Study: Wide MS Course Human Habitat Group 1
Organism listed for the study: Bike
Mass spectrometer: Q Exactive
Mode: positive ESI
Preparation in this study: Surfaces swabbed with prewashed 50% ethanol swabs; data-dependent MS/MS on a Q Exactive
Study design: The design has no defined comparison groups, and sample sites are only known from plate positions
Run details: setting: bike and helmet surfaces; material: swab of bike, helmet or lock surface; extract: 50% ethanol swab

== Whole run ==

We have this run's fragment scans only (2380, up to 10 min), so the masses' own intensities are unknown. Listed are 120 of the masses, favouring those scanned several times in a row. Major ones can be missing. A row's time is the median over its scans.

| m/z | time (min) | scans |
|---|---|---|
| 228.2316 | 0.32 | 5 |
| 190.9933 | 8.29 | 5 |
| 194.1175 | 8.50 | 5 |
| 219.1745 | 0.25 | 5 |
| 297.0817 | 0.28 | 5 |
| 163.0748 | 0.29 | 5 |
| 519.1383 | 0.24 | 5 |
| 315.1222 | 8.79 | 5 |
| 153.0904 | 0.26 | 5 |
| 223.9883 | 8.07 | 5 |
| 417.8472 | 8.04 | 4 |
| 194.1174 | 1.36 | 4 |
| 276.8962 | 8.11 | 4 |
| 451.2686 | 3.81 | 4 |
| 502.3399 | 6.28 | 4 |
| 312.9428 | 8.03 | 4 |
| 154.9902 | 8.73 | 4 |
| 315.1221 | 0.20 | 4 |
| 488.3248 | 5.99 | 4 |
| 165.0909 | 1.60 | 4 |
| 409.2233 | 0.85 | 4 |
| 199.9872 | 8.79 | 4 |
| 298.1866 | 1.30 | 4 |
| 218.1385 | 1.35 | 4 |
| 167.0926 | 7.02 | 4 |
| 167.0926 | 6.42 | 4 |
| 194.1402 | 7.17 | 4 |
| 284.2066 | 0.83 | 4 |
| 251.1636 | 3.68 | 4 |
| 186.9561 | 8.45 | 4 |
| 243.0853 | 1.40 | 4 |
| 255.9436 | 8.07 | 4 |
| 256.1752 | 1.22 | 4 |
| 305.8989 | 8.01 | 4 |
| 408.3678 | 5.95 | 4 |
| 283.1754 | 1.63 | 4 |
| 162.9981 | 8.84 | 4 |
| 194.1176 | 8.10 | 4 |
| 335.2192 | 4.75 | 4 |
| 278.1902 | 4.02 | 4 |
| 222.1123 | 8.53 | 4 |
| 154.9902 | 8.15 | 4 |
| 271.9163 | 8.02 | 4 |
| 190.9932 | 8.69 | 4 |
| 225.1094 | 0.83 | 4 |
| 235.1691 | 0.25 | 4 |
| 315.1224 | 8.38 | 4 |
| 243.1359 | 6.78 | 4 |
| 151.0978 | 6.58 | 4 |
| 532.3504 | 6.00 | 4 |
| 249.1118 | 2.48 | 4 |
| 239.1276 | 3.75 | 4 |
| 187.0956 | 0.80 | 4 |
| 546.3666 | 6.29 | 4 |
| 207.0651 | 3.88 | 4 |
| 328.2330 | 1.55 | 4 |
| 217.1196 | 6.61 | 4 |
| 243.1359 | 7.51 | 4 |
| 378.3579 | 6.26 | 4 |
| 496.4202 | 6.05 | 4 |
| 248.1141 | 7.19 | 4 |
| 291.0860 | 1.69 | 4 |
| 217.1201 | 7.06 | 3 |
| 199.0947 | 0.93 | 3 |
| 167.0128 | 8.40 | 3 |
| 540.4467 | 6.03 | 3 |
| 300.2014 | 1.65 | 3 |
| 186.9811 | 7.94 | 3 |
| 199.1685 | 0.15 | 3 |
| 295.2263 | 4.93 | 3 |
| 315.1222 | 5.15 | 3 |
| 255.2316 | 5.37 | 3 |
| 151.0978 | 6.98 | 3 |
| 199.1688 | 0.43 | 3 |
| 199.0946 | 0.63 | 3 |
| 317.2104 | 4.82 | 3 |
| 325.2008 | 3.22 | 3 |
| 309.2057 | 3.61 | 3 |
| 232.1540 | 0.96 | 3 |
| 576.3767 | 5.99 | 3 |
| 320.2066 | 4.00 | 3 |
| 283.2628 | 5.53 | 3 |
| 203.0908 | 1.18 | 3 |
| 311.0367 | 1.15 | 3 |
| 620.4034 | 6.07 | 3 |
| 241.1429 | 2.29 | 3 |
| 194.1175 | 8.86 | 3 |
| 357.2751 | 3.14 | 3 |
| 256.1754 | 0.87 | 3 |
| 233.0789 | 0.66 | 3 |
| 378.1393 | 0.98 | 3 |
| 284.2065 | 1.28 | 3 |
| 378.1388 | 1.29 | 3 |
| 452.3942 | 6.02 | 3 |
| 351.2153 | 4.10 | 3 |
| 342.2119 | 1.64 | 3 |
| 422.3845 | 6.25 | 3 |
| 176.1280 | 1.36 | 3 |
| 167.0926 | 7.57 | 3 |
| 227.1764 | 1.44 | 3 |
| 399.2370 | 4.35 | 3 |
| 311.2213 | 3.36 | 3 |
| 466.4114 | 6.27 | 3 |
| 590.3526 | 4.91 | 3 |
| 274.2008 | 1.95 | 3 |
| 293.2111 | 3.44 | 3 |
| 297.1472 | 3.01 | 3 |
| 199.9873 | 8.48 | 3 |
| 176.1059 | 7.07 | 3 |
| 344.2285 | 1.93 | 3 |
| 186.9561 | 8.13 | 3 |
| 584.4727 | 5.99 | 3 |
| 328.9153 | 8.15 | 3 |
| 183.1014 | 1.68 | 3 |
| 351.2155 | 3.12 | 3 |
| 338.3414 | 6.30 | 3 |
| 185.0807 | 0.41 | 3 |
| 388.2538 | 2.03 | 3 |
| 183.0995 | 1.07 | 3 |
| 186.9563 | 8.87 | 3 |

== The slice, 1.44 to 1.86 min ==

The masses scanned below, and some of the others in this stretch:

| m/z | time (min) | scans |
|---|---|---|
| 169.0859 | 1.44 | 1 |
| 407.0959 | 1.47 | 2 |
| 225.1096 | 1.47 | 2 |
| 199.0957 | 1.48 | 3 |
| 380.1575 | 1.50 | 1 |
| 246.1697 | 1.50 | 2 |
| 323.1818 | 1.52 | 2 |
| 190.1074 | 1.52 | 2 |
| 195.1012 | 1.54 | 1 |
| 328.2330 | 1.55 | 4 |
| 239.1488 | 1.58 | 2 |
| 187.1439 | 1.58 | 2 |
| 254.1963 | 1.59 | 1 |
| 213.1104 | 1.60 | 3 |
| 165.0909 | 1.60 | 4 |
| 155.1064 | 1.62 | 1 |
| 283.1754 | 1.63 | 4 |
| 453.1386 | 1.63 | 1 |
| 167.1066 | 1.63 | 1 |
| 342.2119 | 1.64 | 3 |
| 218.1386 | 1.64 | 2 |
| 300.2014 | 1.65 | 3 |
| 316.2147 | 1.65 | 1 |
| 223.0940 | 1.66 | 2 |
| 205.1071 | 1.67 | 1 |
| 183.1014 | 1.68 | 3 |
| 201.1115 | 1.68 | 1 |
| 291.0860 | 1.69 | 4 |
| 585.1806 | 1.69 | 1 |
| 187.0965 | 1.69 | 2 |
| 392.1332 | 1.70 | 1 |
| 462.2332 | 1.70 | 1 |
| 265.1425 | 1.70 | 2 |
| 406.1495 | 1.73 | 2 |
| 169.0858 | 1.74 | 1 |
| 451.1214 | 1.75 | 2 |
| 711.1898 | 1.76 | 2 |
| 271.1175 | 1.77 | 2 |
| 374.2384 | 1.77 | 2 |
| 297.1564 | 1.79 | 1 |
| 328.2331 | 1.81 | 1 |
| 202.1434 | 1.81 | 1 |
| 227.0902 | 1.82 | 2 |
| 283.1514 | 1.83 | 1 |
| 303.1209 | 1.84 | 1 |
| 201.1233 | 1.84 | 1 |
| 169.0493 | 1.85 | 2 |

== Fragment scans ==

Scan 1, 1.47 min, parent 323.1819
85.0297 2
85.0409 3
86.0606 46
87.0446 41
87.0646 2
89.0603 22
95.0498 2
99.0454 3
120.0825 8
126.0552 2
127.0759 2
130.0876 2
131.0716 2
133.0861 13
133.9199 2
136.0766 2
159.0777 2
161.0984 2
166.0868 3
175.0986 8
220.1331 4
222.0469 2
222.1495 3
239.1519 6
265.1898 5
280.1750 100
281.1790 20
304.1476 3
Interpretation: Small ions: 133.0861 C6H13O3+, 89.0603 C4H9O2+, 87.0446 C4H7O2+, 86.0606 C4H8NO+.

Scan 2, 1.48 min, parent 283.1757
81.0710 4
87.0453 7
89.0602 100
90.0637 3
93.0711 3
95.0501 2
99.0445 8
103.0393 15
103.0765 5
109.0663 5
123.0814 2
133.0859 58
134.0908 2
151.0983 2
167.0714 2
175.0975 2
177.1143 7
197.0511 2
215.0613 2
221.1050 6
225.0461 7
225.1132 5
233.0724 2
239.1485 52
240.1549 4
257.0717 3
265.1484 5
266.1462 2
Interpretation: Likely Hexaethylene glycol, OCCOCCOCCOCCOCCOCCO (C12H26O7, [M+H]+). Class: Organooxygen compounds.
Structure candidates for C12H26O7 [M+H]+, most likely first: Hexaethylene glycol, OCCOCCOCCOCCOCCOCCO, p=0.71; not listed, p=0.29
Fragment ions: 89.0602 C4H9O2+ (piece *CCOCCO); 99.0445 C5H7O2+; 103.0393 C4H7O3+; 103.0765 C5H11O2+ (C7H16O5 lost); 133.0859 C6H13O3+ (piece *CCOCCOCCO); 239.1485 C10H23O6+ (C2H4O lost)

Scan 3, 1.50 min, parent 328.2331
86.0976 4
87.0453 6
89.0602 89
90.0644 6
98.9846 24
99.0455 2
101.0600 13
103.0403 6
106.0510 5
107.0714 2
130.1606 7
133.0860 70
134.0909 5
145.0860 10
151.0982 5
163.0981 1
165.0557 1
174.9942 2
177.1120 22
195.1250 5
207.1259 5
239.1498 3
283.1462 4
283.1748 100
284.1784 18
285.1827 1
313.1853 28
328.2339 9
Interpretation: [M+NH4]+ of C14H30O7; best candidate, uncertain: CCOCCOCCOCCOCCOCCOCCO. Class: Organooxygen compounds. A better scan would help confirm this.
Structure candidates for C14H30O7 [M+NH4]+, most likely first: CCOCCOCCOCCOCCOCCOCCO, p=0.55; not listed, p=0.45
Fragment ions: 89.0602 C4H9O2+; 101.0600 C5H9O2+; 133.0860 C6H13O3+; 145.0860 C7H13O3+; 177.1120 C8H17O4+; 283.1748 C12H27O7+ (C2H7N lost); 328.2339 C14H34NO7+ (precursor)

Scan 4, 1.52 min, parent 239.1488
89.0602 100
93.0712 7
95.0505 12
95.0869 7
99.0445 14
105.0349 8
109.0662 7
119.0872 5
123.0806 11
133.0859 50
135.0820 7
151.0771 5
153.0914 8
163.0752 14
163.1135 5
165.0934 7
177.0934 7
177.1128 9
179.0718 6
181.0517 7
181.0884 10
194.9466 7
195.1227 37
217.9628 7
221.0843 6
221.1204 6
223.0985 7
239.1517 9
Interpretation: Tentatively pentaethylene glycol, OCCOCCOCCOCCOCCO or a related isomer (C10H22O6, [M+H]+).
Structure candidates for C10H22O6 [M+H]+, most likely first: pentaethylene glycol, OCCOCCOCCOCCOCCO, p=0.43; not listed, p=0.57
Fragment ions: 89.0602 C4H9O2+ (C6H14O4 lost); 99.0445 C5H7O2+; 123.0806 C8H11O+; 133.0859 C6H13O3+ (C4H10O3 lost); 153.0914 C9H13O2+; 177.1128 C8H17O4+ (C2H6O2 lost); 195.1227 C8H19O5+ (C2H4O lost); 239.1517 C10H23O6+ (precursor)

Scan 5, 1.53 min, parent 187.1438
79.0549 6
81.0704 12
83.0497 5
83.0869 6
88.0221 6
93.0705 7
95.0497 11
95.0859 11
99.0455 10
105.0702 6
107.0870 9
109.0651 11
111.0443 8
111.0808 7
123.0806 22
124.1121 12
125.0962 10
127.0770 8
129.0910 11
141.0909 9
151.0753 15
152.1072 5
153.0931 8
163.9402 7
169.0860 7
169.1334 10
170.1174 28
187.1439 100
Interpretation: Ion formula C9H19N2O2+; adduct and structure open.
Fragment ions: 79.0549 C6H7+; 81.0704 C6H9+ (C3H10N2O2 lost); 83.0497 C5H7O+ (C4H12N2O lost); 93.0705 C7H9+; 95.0497 C6H7O+; 95.0859 C7H11+ (C2H8N2O2 lost); 105.0702 C8H9+; 109.0651 C7H9O+; 111.0808 C7H11O+ (C2H8N2O lost); 123.0806 C8H11O+; 124.1121 C8H14N+ (CH5NO2 lost); 125.0962 C8H13O+ (CH6N2O lost); 129.0910 C7H13O2+ (C2H6N2 lost); 141.0909 C8H13O2+ (CH6N2 lost); 152.1072 C9H14NO+ (H2O + NH3 lost); 169.1334 C9H17N2O+ (H2O lost); 170.1174 C9H16NO2+ (NH3 lost); 187.1439 C9H19N2O2+ (precursor)

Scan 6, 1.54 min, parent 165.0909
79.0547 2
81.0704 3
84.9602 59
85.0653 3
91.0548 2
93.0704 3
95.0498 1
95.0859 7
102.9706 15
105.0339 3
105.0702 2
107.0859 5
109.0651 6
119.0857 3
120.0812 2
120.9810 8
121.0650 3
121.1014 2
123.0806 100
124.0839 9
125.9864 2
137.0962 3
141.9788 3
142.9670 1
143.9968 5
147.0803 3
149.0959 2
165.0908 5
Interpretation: C10H13O2+; most likely C10H12O2 as [M+H]+. No structure assigned.
Fragment ions: 95.0859 C7H11+ (C3H2O2 lost); 107.0859 C8H11+ (C2H2O2 lost); 109.0651 C7H9O+ (C3H4O lost); 123.0806 C8H11O+ (C2H2O lost); 165.0908 C10H13O2+ (precursor)

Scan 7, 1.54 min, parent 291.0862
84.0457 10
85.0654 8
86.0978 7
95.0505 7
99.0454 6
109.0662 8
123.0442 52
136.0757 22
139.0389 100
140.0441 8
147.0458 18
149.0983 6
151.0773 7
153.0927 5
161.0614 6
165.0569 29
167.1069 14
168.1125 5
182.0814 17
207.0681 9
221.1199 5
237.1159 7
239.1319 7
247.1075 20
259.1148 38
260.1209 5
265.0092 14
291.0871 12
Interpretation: Likely epicatechin, Oc1cc(O)c2c(c1)OC(c1ccc(O)c(O)c1)C(O)C2 (C15H14O6, [M+H]+).

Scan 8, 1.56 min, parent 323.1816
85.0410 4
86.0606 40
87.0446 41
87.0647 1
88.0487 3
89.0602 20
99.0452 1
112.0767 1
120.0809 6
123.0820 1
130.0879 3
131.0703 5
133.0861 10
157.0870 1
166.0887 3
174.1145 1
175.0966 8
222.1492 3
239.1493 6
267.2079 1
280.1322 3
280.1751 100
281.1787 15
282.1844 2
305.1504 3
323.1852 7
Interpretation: Small ions: 133.0861 C6H13O3+, 131.0703 C6H11O3+, 120.0809 C8H10N+, 89.0602 C4H9O2+, 87.0446 C4H7O2+, 86.0606 C4H8NO+. Candidate ion formulas, none certain: C13H27N2O7+ 0.16.

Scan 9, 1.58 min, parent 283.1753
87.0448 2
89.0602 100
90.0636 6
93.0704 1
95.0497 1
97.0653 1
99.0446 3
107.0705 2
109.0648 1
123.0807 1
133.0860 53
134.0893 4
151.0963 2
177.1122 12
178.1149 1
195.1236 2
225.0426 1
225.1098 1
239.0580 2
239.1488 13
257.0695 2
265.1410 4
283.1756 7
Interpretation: Putatively Hexaethylene glycol (C12H26O7, [M+H]+): O(CCO)CCOCCOCCOCCOCCO. Class: Organic oxygen compounds > Organooxygen compounds.
Fragment ions: 87.0448 C4H7O2+; 89.0602 C4H9O2+ (piece *CCOCCO); 133.0860 C6H13O3+ (piece *CCOCCOCCO); 151.0963 C6H15O4+ (piece *OCCOCCOCCO); 177.1122 C8H17O4+ (piece *CCOCCOCCOCCO); 195.1236 C8H19O5+ (piece *OCCOCCOCCOCCO); 239.1488 C10H23O6+ (C2H4O lost); 283.1756 C12H27O7+ (precursor)

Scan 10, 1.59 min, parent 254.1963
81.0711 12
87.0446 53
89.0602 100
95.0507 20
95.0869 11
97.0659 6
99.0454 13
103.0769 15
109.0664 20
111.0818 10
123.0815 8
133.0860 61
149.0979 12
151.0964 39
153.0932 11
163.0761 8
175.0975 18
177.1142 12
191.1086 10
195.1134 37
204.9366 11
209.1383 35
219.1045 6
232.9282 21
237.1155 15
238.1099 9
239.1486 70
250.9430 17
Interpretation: Ion formula probably C11H28NO5+.

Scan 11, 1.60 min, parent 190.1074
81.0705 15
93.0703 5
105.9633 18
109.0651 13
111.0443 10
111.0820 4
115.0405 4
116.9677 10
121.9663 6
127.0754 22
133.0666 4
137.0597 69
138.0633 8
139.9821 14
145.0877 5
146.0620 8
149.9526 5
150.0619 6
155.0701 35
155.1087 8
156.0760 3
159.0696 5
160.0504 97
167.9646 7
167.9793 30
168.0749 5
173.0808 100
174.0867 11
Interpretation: C8H16NO4+; most likely C8H12O4 as [M+NH4]+. No structure assigned.
Fragment ions: 81.0705 C6H9+ (C2H7NO4 lost); 93.0703 C7H9+; 109.0651 C7H9O+; 111.0443 C6H7O2+; 127.0754 C7H11O2+ (CH5NO2 lost); 137.0597 C8H9O2+ (2 H2O + NH3 lost); 155.0701 C8H11O3+ (H2O + NH3 lost); 173.0808 C8H13O4+ (NH3 lost)

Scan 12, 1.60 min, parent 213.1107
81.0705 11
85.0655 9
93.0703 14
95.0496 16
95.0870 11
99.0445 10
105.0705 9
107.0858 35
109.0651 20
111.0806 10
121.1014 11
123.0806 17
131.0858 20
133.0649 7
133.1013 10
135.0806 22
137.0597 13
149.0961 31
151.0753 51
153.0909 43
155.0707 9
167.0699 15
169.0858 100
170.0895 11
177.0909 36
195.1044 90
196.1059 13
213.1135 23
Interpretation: Neutral losses: 2 H2O to 177.0909, C2H6O to 167.0699, C2H4O2 to 153.0909, CH2O2 + H2O to 149.0961. Small ions: 155.0707 C8H11O3+, 149.0961 C10H13O+, 135.0806 C9H11O+, 133.1013 C10H13+, 123.0806 C8H11O+, 121.1014 C9H13+, 111.0806 C7H11O+, 109.0651 C7H9O+, 107.0858 C8H11+, 105.0705 C8H9+, 99.0445 C5H7O2+, 95.0496 C6H7O+, 93.0703 C7H9+, 85.0655 C5H9O+.

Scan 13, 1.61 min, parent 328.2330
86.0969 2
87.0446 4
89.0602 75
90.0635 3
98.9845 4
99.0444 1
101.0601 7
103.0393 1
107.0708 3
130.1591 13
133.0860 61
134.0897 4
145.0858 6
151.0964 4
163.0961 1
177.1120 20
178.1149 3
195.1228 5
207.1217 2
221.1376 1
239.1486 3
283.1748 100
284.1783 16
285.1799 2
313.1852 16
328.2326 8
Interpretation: [M+NH4]+ of C14H30O7; best candidate, uncertain: CCOCCOCCOCCOCCOCCOCCO.
Structure candidates for C14H30O7 [M+NH4]+, most likely first: CCOCCOCCOCCOCCOCCOCCO, p=0.60; not listed, p=0.40
Fragment ions: 89.0602 C4H9O2+; 101.0601 C5H9O2+; 133.0860 C6H13O3+; 145.0858 C7H13O3+; 151.0964 C6H15O4+ (C8H19NO3 lost); 177.1120 C8H17O4+; 195.1228 C8H19O5+ (C6H15NO2 lost); 283.1748 C12H27O7+ (C2H7N lost); 328.2326 C14H34NO7+ (precursor)

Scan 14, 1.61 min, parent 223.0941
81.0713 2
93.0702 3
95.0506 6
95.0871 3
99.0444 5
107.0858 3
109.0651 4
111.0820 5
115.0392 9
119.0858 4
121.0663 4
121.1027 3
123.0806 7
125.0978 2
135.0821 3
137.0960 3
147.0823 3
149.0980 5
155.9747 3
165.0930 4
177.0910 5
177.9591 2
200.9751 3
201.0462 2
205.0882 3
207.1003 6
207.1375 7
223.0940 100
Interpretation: Ion formula C10H16NaO4+; adduct and structure open. A better scan would help confirm this.

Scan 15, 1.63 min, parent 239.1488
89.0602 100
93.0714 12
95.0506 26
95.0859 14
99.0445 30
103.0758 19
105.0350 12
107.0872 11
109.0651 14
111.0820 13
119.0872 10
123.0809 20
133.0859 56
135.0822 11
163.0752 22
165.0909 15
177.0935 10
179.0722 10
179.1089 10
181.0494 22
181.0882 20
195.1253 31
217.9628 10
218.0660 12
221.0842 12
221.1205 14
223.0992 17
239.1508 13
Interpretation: C10H23O6+; most likely C10H22O6 as [M+H]+. No structure assigned.

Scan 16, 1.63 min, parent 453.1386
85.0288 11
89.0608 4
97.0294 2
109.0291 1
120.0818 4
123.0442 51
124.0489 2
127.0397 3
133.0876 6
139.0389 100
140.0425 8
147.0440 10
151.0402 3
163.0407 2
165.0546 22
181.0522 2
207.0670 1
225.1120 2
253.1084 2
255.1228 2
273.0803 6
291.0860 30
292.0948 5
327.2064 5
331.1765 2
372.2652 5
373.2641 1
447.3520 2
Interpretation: C21H25O11+; most likely C21H24O11 as [M+H]+. No structure assigned. Class: Flavonoids.
Structure candidates for C21H24O11 [M+H]+, most likely first: Catechin 7-O-glucopyranoside, OCC1OC(Oc2cc(O)c3c(c2)OC(c2ccc(O)c(O)c2)C(O)C3)C(O)C(O)C1O, p=0.50; Catechin-5-O-glucoside, OCC1OC(Oc2cc(O)cc3c2CC(O)C(c2ccc(O)c(O)c2)O3)C(O)C(O)C1O, p=0.17; Catechin 4'-O-glucopyranoside, OCC1OC(Oc2ccc(C3Oc4cc(O)cc(O)c4CC3O)cc2O)C(O)C(O)C1O, p=0.07; Catechin 3'-glucoside, OCC1OC(Oc2cc(C3Oc4cc(O)cc(O)c4CC3O)ccc2O)C(O)C(O)C1O, p=0.05; not listed, p=0.21
Fragment ions: 85.0288 C4H5O2+; 89.0608 C4H9O2+; 123.0442 C7H7O2+; 139.0389 C7H7O3+; 147.0440 C9H7O2+; 165.0546 C9H9O3+; 291.0860 C15H15O6+ (C6H10O5 lost)

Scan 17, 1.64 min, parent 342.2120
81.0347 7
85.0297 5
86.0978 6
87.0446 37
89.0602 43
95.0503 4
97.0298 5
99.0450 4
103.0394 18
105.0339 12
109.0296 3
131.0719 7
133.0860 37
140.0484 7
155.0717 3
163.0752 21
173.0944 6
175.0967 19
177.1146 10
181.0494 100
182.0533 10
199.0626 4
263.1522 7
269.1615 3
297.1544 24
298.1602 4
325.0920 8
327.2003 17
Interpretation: Ion formula probably C14H32NO8+.
Fragment ions: 87.0446 C4H7O2+; 89.0602 C4H9O2+; 95.0503 C6H7O+; 103.0394 C4H7O3+; 105.0339 C7H5O+; 133.0860 C6H13O3+; 163.0752 C10H11O2+; 175.0967 C8H15O4+; 177.1146 C11H15NO+•; 181.0494 C9H9O4+; 297.1544 C12H25O8+ (C2H7N lost)

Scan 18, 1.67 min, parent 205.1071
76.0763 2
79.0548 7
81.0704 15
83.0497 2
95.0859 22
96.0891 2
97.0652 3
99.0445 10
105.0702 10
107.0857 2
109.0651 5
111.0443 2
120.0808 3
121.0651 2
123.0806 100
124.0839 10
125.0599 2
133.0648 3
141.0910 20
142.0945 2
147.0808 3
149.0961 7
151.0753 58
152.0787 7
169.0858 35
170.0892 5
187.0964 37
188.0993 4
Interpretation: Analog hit: Hydroxysebacic acid | O=C(O)CCCCCCC(O)CC(=O)O | [M+H]+ | delta -14.0157 | -CH2. Likely C9H16O5, observed as [M+H]+. The scaffold is a hypothesis.
Fragment ions: 79.0548 C6H7+; 81.0704 C6H9+ (C3H8O5 lost); 95.0859 C7H11+ (C2H6O5 lost); 99.0445 C5H7O2+ (C4H10O3 lost); 105.0702 C8H9+; 109.0651 C7H9O+; 123.0806 C8H11O+; 133.0648 C9H9O+; 141.0910 C8H13O2+ (CH2O2 + H2O lost); 151.0753 C9H11O2+ (3 H2O lost); 169.0858 C9H13O3+ (2 H2O lost); 187.0964 C9H15O4+ (H2O lost)

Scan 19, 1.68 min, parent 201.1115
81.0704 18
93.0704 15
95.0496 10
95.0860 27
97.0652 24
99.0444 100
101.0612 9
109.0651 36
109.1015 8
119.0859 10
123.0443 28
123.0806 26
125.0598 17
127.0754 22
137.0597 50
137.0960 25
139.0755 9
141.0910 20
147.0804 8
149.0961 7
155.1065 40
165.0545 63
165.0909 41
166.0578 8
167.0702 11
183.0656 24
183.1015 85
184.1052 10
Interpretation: Ion formula C10H17O4+; adduct and structure open.
Fragment ions: 81.0704 C6H9+ (C4H8O4 lost); 93.0704 C7H9+ (C3H8O4 lost); 95.0496 C6H7O+ (C4H10O3 lost); 95.0860 C7H11+ (C3H6O4 lost); 97.0652 C6H9O+ (C4H8O3 lost); 99.0444 C5H7O2+ (C5H10O2 lost); 109.0651 C7H9O+ (C3H8O3 lost); 109.1015 C8H13+ (C2H4O4 lost); 119.0859 C9H11+; 123.0443 C7H7O2+; 123.0806 C8H11O+ (C2H6O3 lost); 125.0598 C7H9O2+ (C3H8O2 lost); 127.0754 C7H11O2+ (C3H6O2 lost); 137.0597 C8H9O2+; 137.0960 C9H13O+ (CH2O2 + H2O lost); 139.0755 C8H11O2+ (C2H6O2 lost); 141.0910 C8H13O2+ (C2H4O2 lost); 147.0804 C10H11O+ (3 H2O lost); 155.1065 C9H15O2+ (CH2O2 lost); 165.0909 C10H13O2+ (2 H2O lost); 167.0702 C9H11O3+; 183.1015 C10H15O3+ (H2O lost)

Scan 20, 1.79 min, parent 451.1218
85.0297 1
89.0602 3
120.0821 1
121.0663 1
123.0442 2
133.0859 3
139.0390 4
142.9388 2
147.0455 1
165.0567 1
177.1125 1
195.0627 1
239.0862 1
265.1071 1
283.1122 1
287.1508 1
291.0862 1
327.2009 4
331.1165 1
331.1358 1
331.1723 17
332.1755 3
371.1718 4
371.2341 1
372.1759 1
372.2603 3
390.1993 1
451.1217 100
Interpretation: Small ions: 139.0390 C7H7O3+, 133.0859 C6H13O3+, 123.0442 C7H7O2+, 89.0602 C4H9O2+.

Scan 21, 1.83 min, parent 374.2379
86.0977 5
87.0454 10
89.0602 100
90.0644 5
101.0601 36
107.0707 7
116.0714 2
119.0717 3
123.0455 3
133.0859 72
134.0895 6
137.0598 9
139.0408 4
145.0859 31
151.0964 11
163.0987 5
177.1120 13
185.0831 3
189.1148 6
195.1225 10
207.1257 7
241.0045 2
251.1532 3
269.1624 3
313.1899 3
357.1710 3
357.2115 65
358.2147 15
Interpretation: C15H36NO9+; most likely C15H32O9 as [M+NH4]+. No structure assigned. Class: Glycerolipids.
Structure candidates for C15H32O9 [M+NH4]+, most likely first: 1,3-bis[2-[2-(2-hydroxyethoxy)ethoxy]ethoxy]propan-2-ol, OCCOCCOCCOCC(O)COCCOCCOCCO, p=0.10; OCCOCCOCCOCCOCC(O)COCCOCCO (in silico), p=0.05; not listed, p=0.85
Fragment ions: 89.0602 C4H9O2+; 101.0601 C5H9O2+; 107.0707 C4H11O3+; 133.0859 C6H13O3+; 137.0598 C8H9O2+; 145.0859 C7H13O3+; 151.0964 C6H15O4+; 177.1120 C8H17O4+; 195.1225 C8H19O5+ (C7H17NO4 lost); 357.2115 C15H33O9+ (NH3 lost)

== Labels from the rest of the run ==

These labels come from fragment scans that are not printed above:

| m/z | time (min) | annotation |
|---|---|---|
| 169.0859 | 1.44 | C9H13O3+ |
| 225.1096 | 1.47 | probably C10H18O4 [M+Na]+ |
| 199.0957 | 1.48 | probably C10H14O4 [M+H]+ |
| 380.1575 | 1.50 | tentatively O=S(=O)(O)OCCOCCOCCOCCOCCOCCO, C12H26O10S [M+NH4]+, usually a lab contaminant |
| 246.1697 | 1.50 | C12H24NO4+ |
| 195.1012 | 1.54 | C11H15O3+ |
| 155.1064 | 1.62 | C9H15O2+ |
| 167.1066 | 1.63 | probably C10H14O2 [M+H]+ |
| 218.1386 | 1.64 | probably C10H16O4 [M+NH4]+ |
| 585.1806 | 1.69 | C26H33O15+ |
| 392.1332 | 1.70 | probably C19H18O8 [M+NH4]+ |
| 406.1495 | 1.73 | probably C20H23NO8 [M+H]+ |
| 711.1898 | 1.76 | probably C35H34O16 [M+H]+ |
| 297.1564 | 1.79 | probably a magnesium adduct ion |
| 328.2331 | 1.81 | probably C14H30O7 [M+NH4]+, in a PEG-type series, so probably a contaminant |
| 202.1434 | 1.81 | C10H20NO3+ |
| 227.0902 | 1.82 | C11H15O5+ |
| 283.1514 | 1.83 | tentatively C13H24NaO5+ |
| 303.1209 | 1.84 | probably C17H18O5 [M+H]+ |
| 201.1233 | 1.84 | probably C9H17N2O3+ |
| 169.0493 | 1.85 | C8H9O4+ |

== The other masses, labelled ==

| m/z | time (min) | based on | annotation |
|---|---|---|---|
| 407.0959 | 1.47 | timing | probably [M+2Na-H]+ of the molecule that gives 380.1575 (tentatively O=S(=O)(O)OCCOCCOCCOCCOCCOCCO), usually a lab contaminant |
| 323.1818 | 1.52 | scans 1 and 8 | no label |
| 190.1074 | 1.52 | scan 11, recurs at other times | probably C8H12O4 [M+NH4]+ (perhaps background, or a peak's tail) |
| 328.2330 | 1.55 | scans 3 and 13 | tentatively CCOCCOCCOCCOCCOCCOCCO, C14H30O7 [M+NH4]+, usually a lab contaminant |
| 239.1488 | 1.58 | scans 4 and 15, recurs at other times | tentatively pentaethylene glycol or an isomer, C10H22O6 [M+H]+, usually a lab contaminant (perhaps background, or a peak's tail) |
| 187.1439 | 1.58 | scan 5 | C9H19N2O2+ |
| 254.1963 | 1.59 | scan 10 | tentatively C11H28NO5+ |
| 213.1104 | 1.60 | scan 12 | no label |
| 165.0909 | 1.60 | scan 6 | probably C10H12O2 [M+H]+ |
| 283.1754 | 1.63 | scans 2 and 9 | likely Hexaethylene glycol, C12H26O7 [M+H]+, usually a lab contaminant |
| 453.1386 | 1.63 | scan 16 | probably C21H24O11 [M+H]+ |
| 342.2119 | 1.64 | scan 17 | tentatively C14H32NO8+ |
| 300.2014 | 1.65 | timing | probably [M+NH4]+ of the molecule that gives 283.1754 (likely Hexaethylene glycol), usually a lab contaminant |
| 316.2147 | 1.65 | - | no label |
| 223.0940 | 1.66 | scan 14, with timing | probably [M+Na]+ of the molecule that gives 218.1386 (C10H16O4) |
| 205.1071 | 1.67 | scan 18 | probably C9H16O5 [M+H]+ |
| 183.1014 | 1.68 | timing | probably [M+H-H2O]+ of the molecule that gives 218.1386 (C10H16O4) |
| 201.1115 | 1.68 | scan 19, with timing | probably [M+H]+ of the molecule that gives 218.1386 (C10H16O4) |
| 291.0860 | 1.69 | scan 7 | likely epicatechin, C15H14O6 [M+H]+ |
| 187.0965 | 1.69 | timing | probably [M+H-H2O]+ of the molecule that gives 205.1071 (C9H16O5) |
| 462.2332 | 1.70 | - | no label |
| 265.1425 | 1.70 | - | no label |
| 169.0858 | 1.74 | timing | probably [M+H-2H2O]+ of the molecule that gives 205.1071 (C9H16O5) |
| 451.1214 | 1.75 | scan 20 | no label |
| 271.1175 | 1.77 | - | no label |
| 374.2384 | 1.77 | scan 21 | probably C15H32O9 [M+NH4]+, in a PEG-type series, so probably a contaminant |

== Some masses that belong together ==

- At 1.50 min, 2 masses probably come from one molecule, tentatively O=S(=O)(O)OCCOCCOCCOCCOCCOCCO (C12H26O10S), usually a lab contaminant: 380.1575 [M+NH4]+ and 407.0959 [M+2Na-H]+.
- At 1.63 min, 2 masses probably come from one molecule, likely Hexaethylene glycol (C12H26O7), usually a lab contaminant: 283.1754 [M+H]+ and 300.2014 [M+NH4]+.
- At 1.64 min, 4 masses probably come from one molecule, C10H16O4: 218.1386 [M+NH4]+, 201.1115 [M+H]+, 223.0940 [M+Na]+ and 183.1014 [M+H-H2O]+.
- At 1.67 min, 3 masses probably come from one molecule, C9H16O5: 205.1071 [M+H]+, 187.0965 [M+H-H2O]+ and 169.0858 [M+H-2H2O]+.